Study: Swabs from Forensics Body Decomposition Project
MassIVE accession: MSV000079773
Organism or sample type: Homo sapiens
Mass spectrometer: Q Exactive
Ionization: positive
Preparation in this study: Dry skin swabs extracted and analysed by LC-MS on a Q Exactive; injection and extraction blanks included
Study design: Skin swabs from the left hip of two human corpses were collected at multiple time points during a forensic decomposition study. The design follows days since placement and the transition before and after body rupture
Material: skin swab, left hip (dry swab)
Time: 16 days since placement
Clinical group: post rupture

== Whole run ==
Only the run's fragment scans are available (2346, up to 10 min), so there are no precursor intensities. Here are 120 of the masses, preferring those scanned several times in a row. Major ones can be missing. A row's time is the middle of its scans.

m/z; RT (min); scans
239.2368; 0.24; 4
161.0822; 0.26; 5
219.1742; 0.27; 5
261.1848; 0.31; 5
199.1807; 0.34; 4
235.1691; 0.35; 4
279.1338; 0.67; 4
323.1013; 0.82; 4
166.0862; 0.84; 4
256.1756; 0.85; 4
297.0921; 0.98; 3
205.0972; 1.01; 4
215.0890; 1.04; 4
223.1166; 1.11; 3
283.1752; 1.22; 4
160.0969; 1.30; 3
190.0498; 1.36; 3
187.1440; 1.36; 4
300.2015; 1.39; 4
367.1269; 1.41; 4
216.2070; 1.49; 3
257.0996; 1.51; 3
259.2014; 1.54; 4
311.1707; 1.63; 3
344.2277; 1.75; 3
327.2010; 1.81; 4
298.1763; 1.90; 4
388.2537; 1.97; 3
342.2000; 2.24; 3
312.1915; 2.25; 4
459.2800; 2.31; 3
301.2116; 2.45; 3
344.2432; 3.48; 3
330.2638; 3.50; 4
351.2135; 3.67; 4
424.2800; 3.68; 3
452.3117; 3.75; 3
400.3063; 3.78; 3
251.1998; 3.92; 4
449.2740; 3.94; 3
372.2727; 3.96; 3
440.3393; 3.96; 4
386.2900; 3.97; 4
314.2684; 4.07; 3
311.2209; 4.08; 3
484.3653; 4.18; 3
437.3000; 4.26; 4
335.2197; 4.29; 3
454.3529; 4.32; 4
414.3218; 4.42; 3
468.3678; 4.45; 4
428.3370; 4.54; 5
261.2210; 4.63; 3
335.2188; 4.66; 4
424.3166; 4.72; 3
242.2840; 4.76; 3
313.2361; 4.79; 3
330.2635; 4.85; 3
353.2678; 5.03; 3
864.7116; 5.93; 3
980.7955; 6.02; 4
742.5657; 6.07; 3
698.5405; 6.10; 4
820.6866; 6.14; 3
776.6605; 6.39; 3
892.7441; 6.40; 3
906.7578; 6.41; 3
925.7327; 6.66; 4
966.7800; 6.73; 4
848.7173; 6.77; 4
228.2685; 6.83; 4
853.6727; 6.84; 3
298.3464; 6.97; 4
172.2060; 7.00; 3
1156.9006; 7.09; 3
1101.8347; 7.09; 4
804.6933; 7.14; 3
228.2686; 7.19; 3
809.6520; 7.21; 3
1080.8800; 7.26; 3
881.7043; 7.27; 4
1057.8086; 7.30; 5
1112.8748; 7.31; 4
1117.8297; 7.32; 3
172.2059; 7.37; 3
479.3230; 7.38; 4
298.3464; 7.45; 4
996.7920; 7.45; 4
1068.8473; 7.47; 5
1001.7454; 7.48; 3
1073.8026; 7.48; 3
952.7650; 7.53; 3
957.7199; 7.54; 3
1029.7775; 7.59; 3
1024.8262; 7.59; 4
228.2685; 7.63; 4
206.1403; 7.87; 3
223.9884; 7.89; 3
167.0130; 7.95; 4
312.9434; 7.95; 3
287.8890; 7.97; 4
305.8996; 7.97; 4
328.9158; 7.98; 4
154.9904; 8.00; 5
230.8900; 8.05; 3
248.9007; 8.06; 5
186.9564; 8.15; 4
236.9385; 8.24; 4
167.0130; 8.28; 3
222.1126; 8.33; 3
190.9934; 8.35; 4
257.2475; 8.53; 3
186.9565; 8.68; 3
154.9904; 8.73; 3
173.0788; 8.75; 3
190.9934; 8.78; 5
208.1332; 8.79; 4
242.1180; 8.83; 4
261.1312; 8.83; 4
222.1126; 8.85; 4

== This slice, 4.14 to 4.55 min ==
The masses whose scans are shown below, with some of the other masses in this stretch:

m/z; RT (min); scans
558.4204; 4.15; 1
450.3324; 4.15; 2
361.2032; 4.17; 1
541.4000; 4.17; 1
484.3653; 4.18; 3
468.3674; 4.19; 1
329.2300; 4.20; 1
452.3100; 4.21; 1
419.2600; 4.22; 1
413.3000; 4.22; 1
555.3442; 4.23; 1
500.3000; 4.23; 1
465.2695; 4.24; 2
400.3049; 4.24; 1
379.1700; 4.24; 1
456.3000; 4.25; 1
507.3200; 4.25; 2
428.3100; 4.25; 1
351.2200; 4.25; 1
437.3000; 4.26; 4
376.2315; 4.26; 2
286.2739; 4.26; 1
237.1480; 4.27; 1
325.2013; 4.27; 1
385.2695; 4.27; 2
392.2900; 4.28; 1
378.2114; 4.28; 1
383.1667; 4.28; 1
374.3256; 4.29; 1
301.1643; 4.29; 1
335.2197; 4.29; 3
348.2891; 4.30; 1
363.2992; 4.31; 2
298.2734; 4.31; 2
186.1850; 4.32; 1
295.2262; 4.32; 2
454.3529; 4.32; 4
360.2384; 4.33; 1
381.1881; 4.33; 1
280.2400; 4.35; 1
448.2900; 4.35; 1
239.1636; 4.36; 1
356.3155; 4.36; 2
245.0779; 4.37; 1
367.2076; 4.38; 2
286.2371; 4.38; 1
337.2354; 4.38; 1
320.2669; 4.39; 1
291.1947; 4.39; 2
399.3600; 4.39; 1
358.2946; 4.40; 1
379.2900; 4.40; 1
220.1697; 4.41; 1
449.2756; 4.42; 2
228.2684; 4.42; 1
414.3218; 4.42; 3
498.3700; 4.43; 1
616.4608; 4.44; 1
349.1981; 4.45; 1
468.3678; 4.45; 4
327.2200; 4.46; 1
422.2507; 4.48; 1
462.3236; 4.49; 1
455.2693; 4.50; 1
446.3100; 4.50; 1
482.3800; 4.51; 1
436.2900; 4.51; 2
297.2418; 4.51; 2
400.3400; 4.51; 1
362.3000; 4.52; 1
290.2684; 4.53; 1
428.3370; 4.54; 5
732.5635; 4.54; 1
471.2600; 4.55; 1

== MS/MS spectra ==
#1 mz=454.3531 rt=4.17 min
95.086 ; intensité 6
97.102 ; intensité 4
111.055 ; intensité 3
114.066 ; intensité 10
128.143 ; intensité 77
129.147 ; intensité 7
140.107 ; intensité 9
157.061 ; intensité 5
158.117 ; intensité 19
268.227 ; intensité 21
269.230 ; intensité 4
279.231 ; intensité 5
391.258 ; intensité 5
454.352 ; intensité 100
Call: Formula candidates: C26H48NO5+ 0.59. Under C26H48NO5+: assigned product ions: 268.227 C16H30NO2+, 158.117 C8H16NO2+, 140.107 C8H14NO+, 128.143 C8H18N+. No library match.

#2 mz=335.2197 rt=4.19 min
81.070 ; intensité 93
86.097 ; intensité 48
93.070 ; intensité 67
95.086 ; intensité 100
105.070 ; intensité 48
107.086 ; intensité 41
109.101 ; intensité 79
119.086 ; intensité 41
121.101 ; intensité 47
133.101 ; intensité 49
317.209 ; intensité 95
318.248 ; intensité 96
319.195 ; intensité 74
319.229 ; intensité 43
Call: Precursor loses H2O to 317.209. By mass alone: 133.101 C10H13+, 109.101 C8H13+, 95.086 C7H11+, 93.070 C7H9+, 81.070 C6H9+. Formula: undetermined. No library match.

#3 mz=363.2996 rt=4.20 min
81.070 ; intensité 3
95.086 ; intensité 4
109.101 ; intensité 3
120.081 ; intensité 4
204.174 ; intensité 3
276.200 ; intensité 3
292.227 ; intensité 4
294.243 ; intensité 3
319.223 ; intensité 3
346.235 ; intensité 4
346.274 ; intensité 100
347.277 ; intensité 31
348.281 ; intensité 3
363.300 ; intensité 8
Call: Precursor loses NH3 to 346.274. Assigned product ions: 346.274 C22H36NO2+, 120.081 C8H10N+. Ion formula probably C22H39N2O2+. Confidence 0.68.

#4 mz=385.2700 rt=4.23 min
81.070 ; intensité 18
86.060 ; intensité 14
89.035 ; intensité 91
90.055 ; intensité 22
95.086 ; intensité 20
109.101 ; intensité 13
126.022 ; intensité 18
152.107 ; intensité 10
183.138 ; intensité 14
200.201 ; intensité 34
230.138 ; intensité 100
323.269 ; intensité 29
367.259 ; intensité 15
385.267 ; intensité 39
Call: Formula candidates: C20H37N2O5+ 0.88. The first would be C20H36N2O5 as [M+H]+. Under C20H37N2O5+: peaks explained: 230.138 C11H20NO4+, 89.035 C2H5N2O2+. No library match.

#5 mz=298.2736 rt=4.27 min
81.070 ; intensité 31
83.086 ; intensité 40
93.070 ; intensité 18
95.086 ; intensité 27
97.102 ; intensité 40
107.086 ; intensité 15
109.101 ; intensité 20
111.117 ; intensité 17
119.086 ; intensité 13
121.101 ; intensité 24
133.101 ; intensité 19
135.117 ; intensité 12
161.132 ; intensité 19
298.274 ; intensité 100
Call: Fragments: 97.102 C7H13+, 95.086 C7H11+, 83.086 C6H11+, 81.070 C6H9+. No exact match. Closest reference: FA 18:2 ([M+H]+ 281.2475), shifted by +17.0265 (+H3N). 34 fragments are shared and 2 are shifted. Ion formula C18H36NO2+. Most simply ammonia added, most simply the ammonium adduct of the same compound, position undetermined. The link is tentative.

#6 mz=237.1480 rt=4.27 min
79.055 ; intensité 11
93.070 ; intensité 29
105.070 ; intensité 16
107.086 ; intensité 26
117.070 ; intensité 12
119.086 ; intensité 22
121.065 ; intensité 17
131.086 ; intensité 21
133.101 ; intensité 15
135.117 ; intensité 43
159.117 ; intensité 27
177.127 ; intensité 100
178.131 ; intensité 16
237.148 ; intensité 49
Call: Fragments: 177.127 C12H17O+, 135.117 C10H15+. Ion formula C14H21O3+; adduct and structure open. Possibly formed in the source. Confidence 1.00.

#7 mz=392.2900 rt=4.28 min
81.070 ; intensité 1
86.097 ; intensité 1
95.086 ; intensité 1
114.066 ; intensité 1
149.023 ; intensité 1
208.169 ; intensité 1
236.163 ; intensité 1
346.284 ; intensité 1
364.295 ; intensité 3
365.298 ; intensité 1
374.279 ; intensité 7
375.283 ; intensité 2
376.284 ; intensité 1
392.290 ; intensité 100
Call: Precursor loses H2O to 374.279, CO to 364.295. Assigned ions: 374.279 C22H36N3O2+, 364.295 C21H38N3O2+. Ion formula probably C22H38N3O3+. Confidence 0.76.

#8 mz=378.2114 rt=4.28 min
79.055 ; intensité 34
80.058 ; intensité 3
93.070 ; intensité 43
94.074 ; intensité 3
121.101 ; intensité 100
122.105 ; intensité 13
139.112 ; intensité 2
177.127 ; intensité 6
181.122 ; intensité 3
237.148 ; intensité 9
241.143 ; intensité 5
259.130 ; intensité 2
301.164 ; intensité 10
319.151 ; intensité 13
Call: Peaks explained: 301.164 C15H25O6+, 121.101 C9H13+, 93.070 C7H9+, 79.055 C6H7+. C17H32NO8+; most likely C17H28O8 as [M+NH4]+. No structure assigned. Confidence 0.99.
Possible structures for C17H28O8 [M+NH4]+ (probability):
4,6,8-triacetyloxynonan-2-yl acetate, CC(=O)OC(C)CC(CC(CC(C)OC(C)=O)OC(C)=O)OC(C)=O (21%)
[5-acetyloxy-3,3-bis(2-acetyloxyethyl)pentyl] acetate, CC(=O)OCCC(CCOC(C)=O)(CCOC(C)=O)CCOC(C)=O (14%)
[(2R,3R,4R,5S)-3,4,5-triacetyloxynonan-2-yl] acetate, CCCCC(OC(C)=O)C(OC(C)=O)C(OC(C)=O)C(C)OC(C)=O (6%)
not listed (59%)

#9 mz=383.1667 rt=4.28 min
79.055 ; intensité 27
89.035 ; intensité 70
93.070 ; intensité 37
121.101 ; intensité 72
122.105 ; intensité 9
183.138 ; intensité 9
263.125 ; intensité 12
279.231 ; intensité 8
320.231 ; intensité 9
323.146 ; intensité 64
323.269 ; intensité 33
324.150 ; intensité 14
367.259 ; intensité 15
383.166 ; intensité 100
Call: Appears at about the same time as scan 8, and the two masses fit one molecule, C17H28O8, as [M+NH4]+ there and [M+Na]+ here. The ion is then C17H28NaO8+.
Possible structures for C17H28O8 [M+Na]+ (probability):
4,6,8-triacetyloxynonan-2-yl acetate, CC(=O)OC(C)CC(CC(CC(C)OC(C)=O)OC(C)=O)OC(C)=O (6%)
[(2R,3R,4R,5S)-3,4,5-triacetyloxynonan-2-yl] acetate, CCCCC(OC(C)=O)C(OC(C)=O)C(OC(C)=O)C(C)OC(C)=O (4%)
not listed (90%)

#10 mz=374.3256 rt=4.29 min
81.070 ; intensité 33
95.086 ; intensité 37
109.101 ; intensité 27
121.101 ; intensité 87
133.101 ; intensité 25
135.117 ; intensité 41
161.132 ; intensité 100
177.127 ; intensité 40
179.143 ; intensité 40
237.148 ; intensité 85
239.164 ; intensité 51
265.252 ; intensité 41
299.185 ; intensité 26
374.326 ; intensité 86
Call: Fragments: 161.132 C12H17+, 121.101 C9H13+. C21H44NO4+; most likely C21H40O4 as [M+NH4]+. No structure assigned. Confidence 0.97.

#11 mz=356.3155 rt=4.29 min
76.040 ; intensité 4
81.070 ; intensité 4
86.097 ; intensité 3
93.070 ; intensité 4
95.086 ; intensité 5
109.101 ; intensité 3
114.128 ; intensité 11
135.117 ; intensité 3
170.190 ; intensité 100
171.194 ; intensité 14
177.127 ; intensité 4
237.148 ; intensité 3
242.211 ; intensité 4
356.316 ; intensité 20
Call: Assigned ions: 170.190 C11H24N+, 114.128 C7H16N+. Ion formula probably C21H42NO3+. Confidence 0.73.

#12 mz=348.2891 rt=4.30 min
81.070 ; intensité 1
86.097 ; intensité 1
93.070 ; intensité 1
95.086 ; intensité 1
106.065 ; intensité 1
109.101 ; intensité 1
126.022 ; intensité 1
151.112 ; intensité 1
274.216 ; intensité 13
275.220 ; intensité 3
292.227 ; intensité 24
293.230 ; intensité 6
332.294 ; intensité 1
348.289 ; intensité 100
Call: Assigned ions: 292.227 C18H30NO2+, 274.216 C18H28NO+, 95.086 C7H11+. Ion formula C22H38NO2+; adduct and structure open. Confidence 1.00.

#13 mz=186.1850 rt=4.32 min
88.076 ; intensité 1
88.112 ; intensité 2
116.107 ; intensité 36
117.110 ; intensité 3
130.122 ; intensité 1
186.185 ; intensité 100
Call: Peaks explained: 116.107 C6H14NO+, 88.112 C5H14N+. C11H24NO+; most likely C11H23NO as [M+H]+. No structure assigned. Confidence 0.73.

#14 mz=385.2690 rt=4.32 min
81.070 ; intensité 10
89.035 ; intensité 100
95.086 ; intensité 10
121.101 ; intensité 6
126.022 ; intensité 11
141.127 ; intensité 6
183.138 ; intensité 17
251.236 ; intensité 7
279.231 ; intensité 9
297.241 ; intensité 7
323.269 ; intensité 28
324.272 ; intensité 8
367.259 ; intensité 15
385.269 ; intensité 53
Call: Assigned product ions: 323.269 C19H35N2O2+, 183.138 C11H19O2+, 89.035 C2H5N2O2+. Formula C20H36N2O5 ([M+H]+), rings plus double bonds: 4. No structure assigned.

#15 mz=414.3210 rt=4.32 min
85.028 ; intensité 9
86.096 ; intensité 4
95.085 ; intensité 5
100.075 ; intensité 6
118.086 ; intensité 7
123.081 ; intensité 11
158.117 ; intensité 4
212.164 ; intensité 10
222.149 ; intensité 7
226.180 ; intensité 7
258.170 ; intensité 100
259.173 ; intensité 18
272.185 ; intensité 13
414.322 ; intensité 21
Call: Fragments: 272.185 C14H26NO4+, 258.170 C13H24NO4+, 212.164 C12H22NO2+, 123.081 C8H11O+. Ion C23H44NO5+; neutral C23H43NO5, RDBE 3; structure open.

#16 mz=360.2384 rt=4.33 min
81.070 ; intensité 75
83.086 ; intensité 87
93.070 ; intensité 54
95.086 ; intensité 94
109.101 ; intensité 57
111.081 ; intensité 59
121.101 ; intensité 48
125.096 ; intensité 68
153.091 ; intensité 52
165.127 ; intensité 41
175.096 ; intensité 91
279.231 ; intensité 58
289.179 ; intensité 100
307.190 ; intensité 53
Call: Fragments: 289.179 C18H25O3+, 95.086 C7H11+. Ion formula probably C18H34NO6+. Confidence 0.74.

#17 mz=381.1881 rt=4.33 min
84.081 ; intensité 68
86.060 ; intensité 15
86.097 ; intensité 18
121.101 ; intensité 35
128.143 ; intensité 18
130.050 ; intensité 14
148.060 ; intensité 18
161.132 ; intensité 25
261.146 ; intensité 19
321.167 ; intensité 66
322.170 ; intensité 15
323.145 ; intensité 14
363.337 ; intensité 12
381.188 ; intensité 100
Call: Precursor loses C2H4O2 to 321.167. By mass alone: 161.132 C12H17+, 128.143 C8H18N+, 121.101 C9H13+, 86.097 C5H12N+, 84.081 C5H10N+. Formula: undetermined. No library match.

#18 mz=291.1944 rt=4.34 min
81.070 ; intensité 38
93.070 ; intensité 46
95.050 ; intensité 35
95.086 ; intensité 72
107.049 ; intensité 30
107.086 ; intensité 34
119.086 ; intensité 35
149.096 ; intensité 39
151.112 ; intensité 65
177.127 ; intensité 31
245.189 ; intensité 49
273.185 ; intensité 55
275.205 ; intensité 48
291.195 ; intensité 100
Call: Precursor loses H2O to 273.185, CH2O2 to 245.189. By mass alone: 119.086 C9H11+, 95.086 C7H11+, 95.050 C6H7O+, 93.070 C7H9+, 81.070 C6H9+. Formula: undetermined. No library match.

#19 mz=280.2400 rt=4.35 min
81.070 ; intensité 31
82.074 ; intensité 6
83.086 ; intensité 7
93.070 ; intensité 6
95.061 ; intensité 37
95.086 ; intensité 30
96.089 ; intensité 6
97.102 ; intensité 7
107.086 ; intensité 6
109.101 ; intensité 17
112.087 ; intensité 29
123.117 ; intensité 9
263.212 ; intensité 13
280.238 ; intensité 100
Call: By mass alone: 123.117 C9H15+, 109.101 C8H13+, 95.086 C7H11+, 95.061 C5H7N2+, 81.070 C6H9+. Formula: undetermined. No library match.

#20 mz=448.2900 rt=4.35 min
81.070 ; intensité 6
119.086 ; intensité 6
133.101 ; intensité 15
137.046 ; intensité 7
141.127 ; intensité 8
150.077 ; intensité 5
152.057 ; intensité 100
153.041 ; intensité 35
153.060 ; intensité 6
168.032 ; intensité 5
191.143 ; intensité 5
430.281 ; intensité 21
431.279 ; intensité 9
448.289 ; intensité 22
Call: Precursor loses H2O to 430.281. By mass alone: 133.101 C10H13+, 119.086 C9H11+, 81.070 C6H9+. Formula: undetermined. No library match. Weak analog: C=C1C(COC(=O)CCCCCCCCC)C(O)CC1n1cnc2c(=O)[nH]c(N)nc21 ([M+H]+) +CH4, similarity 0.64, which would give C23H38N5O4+.

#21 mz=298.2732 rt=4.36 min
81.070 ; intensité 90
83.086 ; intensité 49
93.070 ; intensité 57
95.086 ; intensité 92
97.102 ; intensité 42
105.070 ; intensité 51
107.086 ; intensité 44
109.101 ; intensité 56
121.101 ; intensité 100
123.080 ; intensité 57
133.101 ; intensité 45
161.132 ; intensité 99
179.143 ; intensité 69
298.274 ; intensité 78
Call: Fragment formulas: 161.132 C12H17+, 121.101 C9H13+, 95.086 C7H11+, 81.070 C6H9+. C18H36NO2+; most likely C18H35NO2 as [M+H]+. No structure assigned. Confidence 0.71.

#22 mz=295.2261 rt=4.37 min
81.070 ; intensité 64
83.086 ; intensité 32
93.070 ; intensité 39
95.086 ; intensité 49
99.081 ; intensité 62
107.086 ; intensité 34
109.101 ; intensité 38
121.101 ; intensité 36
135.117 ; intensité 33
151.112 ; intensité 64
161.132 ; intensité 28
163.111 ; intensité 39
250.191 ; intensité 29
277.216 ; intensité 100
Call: Ion formula C18H31O3+; adduct and structure open. Confidence 1.00.

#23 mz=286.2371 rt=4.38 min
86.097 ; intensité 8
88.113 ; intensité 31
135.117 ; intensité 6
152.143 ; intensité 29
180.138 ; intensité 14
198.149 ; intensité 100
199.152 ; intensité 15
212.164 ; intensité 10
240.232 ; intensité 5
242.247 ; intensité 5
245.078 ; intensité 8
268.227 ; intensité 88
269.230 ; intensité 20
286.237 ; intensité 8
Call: Assigned product ions: 268.227 C16H30NO2+, 198.149 C11H20NO2+. Ion formula C16H32NO3+; adduct and structure open. Confidence 1.00.

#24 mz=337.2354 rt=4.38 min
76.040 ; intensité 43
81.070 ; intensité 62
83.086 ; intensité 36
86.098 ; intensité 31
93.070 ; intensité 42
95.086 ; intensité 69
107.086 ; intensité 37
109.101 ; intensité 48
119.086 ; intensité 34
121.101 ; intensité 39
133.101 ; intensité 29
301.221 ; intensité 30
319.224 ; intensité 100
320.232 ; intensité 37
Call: By mass alone: 109.101 C8H13+, 95.086 C7H11+, 93.070 C7H9+, 81.070 C6H9+, 76.040 C2H6NO2+. Formula: undetermined. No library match.

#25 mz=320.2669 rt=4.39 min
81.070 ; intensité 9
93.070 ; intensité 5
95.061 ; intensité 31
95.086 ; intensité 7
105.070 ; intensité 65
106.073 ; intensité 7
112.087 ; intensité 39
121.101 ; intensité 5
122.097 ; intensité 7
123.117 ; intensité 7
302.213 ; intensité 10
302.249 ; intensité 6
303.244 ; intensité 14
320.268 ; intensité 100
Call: Peaks explained: 112.087 C5H10N3+, 105.070 C8H9+, 95.061 C5H7N2+. Ion formula probably C19H34N3O+. Confidence 0.50.

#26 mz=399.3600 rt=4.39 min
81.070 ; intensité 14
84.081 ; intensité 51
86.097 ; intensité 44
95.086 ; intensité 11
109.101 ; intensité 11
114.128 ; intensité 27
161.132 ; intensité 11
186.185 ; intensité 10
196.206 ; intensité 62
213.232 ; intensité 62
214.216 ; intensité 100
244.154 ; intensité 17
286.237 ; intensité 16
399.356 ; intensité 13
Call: By mass alone: 114.128 C7H16N+, 95.086 C7H11+, 86.097 C5H12N+, 84.081 C5H10N+, 81.070 C6H9+. Formula: undetermined. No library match.

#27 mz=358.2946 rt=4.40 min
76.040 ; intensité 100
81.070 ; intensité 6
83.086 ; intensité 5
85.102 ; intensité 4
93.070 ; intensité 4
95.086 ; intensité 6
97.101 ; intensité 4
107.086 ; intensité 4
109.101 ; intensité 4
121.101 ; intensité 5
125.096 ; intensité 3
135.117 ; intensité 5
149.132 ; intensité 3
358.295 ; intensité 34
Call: Peaks explained: 135.117 C10H15+, 121.101 C9H13+, 95.086 C7H11+, 83.086 C6H11+, 81.070 C6H9+, 76.040 C2H6NO2+. Ion formula C20H40NO4+; adduct and structure open. Confidence 1.00.

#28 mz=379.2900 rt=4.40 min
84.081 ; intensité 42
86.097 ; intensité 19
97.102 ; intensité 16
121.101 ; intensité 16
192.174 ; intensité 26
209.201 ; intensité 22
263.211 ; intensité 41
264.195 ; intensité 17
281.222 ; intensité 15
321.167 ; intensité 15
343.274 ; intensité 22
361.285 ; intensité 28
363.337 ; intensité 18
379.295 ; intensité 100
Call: By mass alone: 121.101 C9H13+, 97.102 C7H13+, 86.097 C5H12N+, 84.081 C5H10N+. Formula: undetermined. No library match.

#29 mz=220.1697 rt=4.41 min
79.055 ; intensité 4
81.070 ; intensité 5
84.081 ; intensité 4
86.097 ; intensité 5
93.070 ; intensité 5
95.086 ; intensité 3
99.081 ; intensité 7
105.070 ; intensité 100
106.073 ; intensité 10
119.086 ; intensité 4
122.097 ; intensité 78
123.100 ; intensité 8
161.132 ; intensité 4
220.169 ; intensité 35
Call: Assigned product ions: 122.097 C8H12N+, 105.070 C8H9+, 99.081 C6H11O+, 93.070 C7H9+, 86.097 C5H12N+, 81.070 C6H9+. C14H22NO+; most likely C14H21NO as [M+H]+. No structure assigned. Confidence 0.98.
Possible structures for C14H21NO [M+H]+ (probability):
Phenylethylamide 219.2, CCCCCC(=O)NCCc1ccccc1 (13%)
not listed (87%)

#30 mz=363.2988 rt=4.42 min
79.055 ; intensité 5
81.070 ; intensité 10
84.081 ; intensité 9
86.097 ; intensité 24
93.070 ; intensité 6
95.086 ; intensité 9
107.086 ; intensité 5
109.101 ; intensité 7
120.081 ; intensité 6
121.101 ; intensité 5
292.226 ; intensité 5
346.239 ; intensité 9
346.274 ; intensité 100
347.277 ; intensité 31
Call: Precursor loses NH3 to 346.274. Fragment formulas: 346.274 C22H36NO2+, 86.097 C5H12N+. Ion formula probably C22H39N2O2+. Confidence 0.68.

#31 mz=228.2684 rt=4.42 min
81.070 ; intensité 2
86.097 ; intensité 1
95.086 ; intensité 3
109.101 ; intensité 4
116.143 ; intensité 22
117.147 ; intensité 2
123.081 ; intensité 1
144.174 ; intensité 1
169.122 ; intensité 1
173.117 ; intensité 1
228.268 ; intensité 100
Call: Ion formula C15H34N+; adduct and structure open. Confidence 0.98.

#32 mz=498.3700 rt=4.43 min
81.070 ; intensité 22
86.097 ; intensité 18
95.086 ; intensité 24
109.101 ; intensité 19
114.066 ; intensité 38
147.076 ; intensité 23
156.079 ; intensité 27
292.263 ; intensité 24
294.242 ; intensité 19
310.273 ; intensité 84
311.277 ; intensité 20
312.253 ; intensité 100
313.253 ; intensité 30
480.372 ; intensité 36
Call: By mass alone: 147.076 C5H11N2O3+, 109.101 C8H13+, 95.086 C7H11+, 86.097 C5H12N+, 81.070 C6H9+. Formula: undetermined. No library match.

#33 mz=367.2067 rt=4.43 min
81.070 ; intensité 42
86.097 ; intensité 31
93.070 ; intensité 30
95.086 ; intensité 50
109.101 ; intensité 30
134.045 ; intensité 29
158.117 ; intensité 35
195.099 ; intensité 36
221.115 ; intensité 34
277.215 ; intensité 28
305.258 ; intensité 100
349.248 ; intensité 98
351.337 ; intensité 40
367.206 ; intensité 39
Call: By mass alone: 109.101 C8H13+, 95.086 C7H11+, 93.070 C7H9+, 86.097 C5H12N+, 81.070 C6H9+. Formula: undetermined. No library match.

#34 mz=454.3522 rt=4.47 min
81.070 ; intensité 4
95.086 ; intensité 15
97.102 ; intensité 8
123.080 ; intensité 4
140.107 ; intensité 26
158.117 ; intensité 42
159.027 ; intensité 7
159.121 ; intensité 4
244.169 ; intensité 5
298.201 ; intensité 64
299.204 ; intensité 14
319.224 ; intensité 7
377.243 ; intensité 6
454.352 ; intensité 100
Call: Formula candidates: C26H48NO5+ 0.77. Under C26H48NO5+: fragment formulas: 298.201 C16H28NO4+, 158.117 C8H16NO2+. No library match.

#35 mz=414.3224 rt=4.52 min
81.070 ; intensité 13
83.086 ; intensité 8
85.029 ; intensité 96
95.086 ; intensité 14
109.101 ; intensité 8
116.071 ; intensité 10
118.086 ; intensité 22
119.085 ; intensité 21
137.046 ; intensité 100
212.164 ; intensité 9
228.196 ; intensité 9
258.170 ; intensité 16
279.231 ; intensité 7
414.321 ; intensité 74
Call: Fragments: 258.170 C13H24NO4+, 119.085 C9H11+, 118.086 C5H12NO2+, 95.086 C7H11+, 85.029 C4H5O2+, 81.070 C6H9+. Lipid: CAR 16:1;O (C23H43NO5, [M+H]+). The places of the oxygens and of any double bond are not determined.

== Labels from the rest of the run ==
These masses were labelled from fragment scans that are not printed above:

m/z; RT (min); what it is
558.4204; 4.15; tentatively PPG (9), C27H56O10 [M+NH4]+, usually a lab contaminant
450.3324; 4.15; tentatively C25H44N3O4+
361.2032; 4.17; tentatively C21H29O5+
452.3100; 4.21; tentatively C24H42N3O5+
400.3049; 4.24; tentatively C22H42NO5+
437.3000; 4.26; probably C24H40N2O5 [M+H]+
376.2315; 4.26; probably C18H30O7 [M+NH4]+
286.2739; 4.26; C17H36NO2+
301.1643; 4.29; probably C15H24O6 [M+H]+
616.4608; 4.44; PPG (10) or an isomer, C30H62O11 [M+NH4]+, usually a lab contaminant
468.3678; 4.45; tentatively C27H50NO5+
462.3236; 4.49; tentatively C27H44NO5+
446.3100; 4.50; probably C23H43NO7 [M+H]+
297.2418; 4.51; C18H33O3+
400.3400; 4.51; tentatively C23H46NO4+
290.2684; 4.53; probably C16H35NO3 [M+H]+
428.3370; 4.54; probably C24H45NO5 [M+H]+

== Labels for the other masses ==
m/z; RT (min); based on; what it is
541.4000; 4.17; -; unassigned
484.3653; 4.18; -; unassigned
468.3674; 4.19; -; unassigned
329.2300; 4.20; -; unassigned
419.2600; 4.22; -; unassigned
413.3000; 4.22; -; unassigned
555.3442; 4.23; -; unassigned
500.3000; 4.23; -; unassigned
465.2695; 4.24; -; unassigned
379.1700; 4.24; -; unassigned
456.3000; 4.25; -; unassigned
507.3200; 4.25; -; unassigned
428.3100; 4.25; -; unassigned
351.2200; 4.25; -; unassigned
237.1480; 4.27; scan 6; C14H21O3+
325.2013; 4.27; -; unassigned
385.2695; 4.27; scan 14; probably C20H36N2O5 [M+H]+
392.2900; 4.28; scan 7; tentatively C22H38N3O3+
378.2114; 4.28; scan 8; probably C17H28O8 [M+NH4]+
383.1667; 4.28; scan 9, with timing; probably [M+Na]+ of the molecule that gives 378.2114 (C17H28O8)
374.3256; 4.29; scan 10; probably C21H40O4 [M+NH4]+
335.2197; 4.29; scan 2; unassigned
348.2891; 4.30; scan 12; C22H38NO2+
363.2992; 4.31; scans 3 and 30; tentatively C22H39N2O2+
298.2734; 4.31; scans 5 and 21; probably C18H35NO2 [M+H]+
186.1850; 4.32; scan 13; probably C11H23NO [M+H]+
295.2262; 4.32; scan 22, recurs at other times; C18H31O3+ (perhaps background, or a peak's tail)
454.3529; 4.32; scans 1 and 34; unassigned
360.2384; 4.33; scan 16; tentatively C18H34NO6+
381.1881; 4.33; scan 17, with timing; probably [M+Na]+ of the molecule that gives 376.2315 (C18H30O7)
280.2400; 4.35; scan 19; unassigned
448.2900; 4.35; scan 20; unassigned
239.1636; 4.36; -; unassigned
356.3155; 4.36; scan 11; tentatively C21H42NO3+
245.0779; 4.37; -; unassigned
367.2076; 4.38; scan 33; unassigned
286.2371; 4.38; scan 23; C16H32NO3+
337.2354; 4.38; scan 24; unassigned
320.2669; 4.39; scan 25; tentatively C19H34N3O+
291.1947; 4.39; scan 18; unassigned
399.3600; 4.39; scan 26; unassigned
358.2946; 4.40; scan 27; C20H40NO4+
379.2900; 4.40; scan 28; unassigned
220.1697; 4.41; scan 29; probably C14H21NO [M+H]+
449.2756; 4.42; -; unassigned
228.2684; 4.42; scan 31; C15H34N+
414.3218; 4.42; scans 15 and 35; CAR 16:1;O, C23H43NO5 [M+H]+
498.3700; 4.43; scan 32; unassigned
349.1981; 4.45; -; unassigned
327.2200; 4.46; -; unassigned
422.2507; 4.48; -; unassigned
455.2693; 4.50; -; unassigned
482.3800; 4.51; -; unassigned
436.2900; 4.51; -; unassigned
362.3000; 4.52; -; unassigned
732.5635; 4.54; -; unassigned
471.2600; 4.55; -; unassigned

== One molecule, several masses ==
- At 4.26 min, 2 masses probably come from one molecule, C18H30O7: 376.2315 [M+NH4]+ and 381.1881 [M+Na]+.
- At 4.28 min, 2 masses probably come from one molecule, C17H28O8: 378.2114 [M+NH4]+ and 383.1667 [M+Na]+.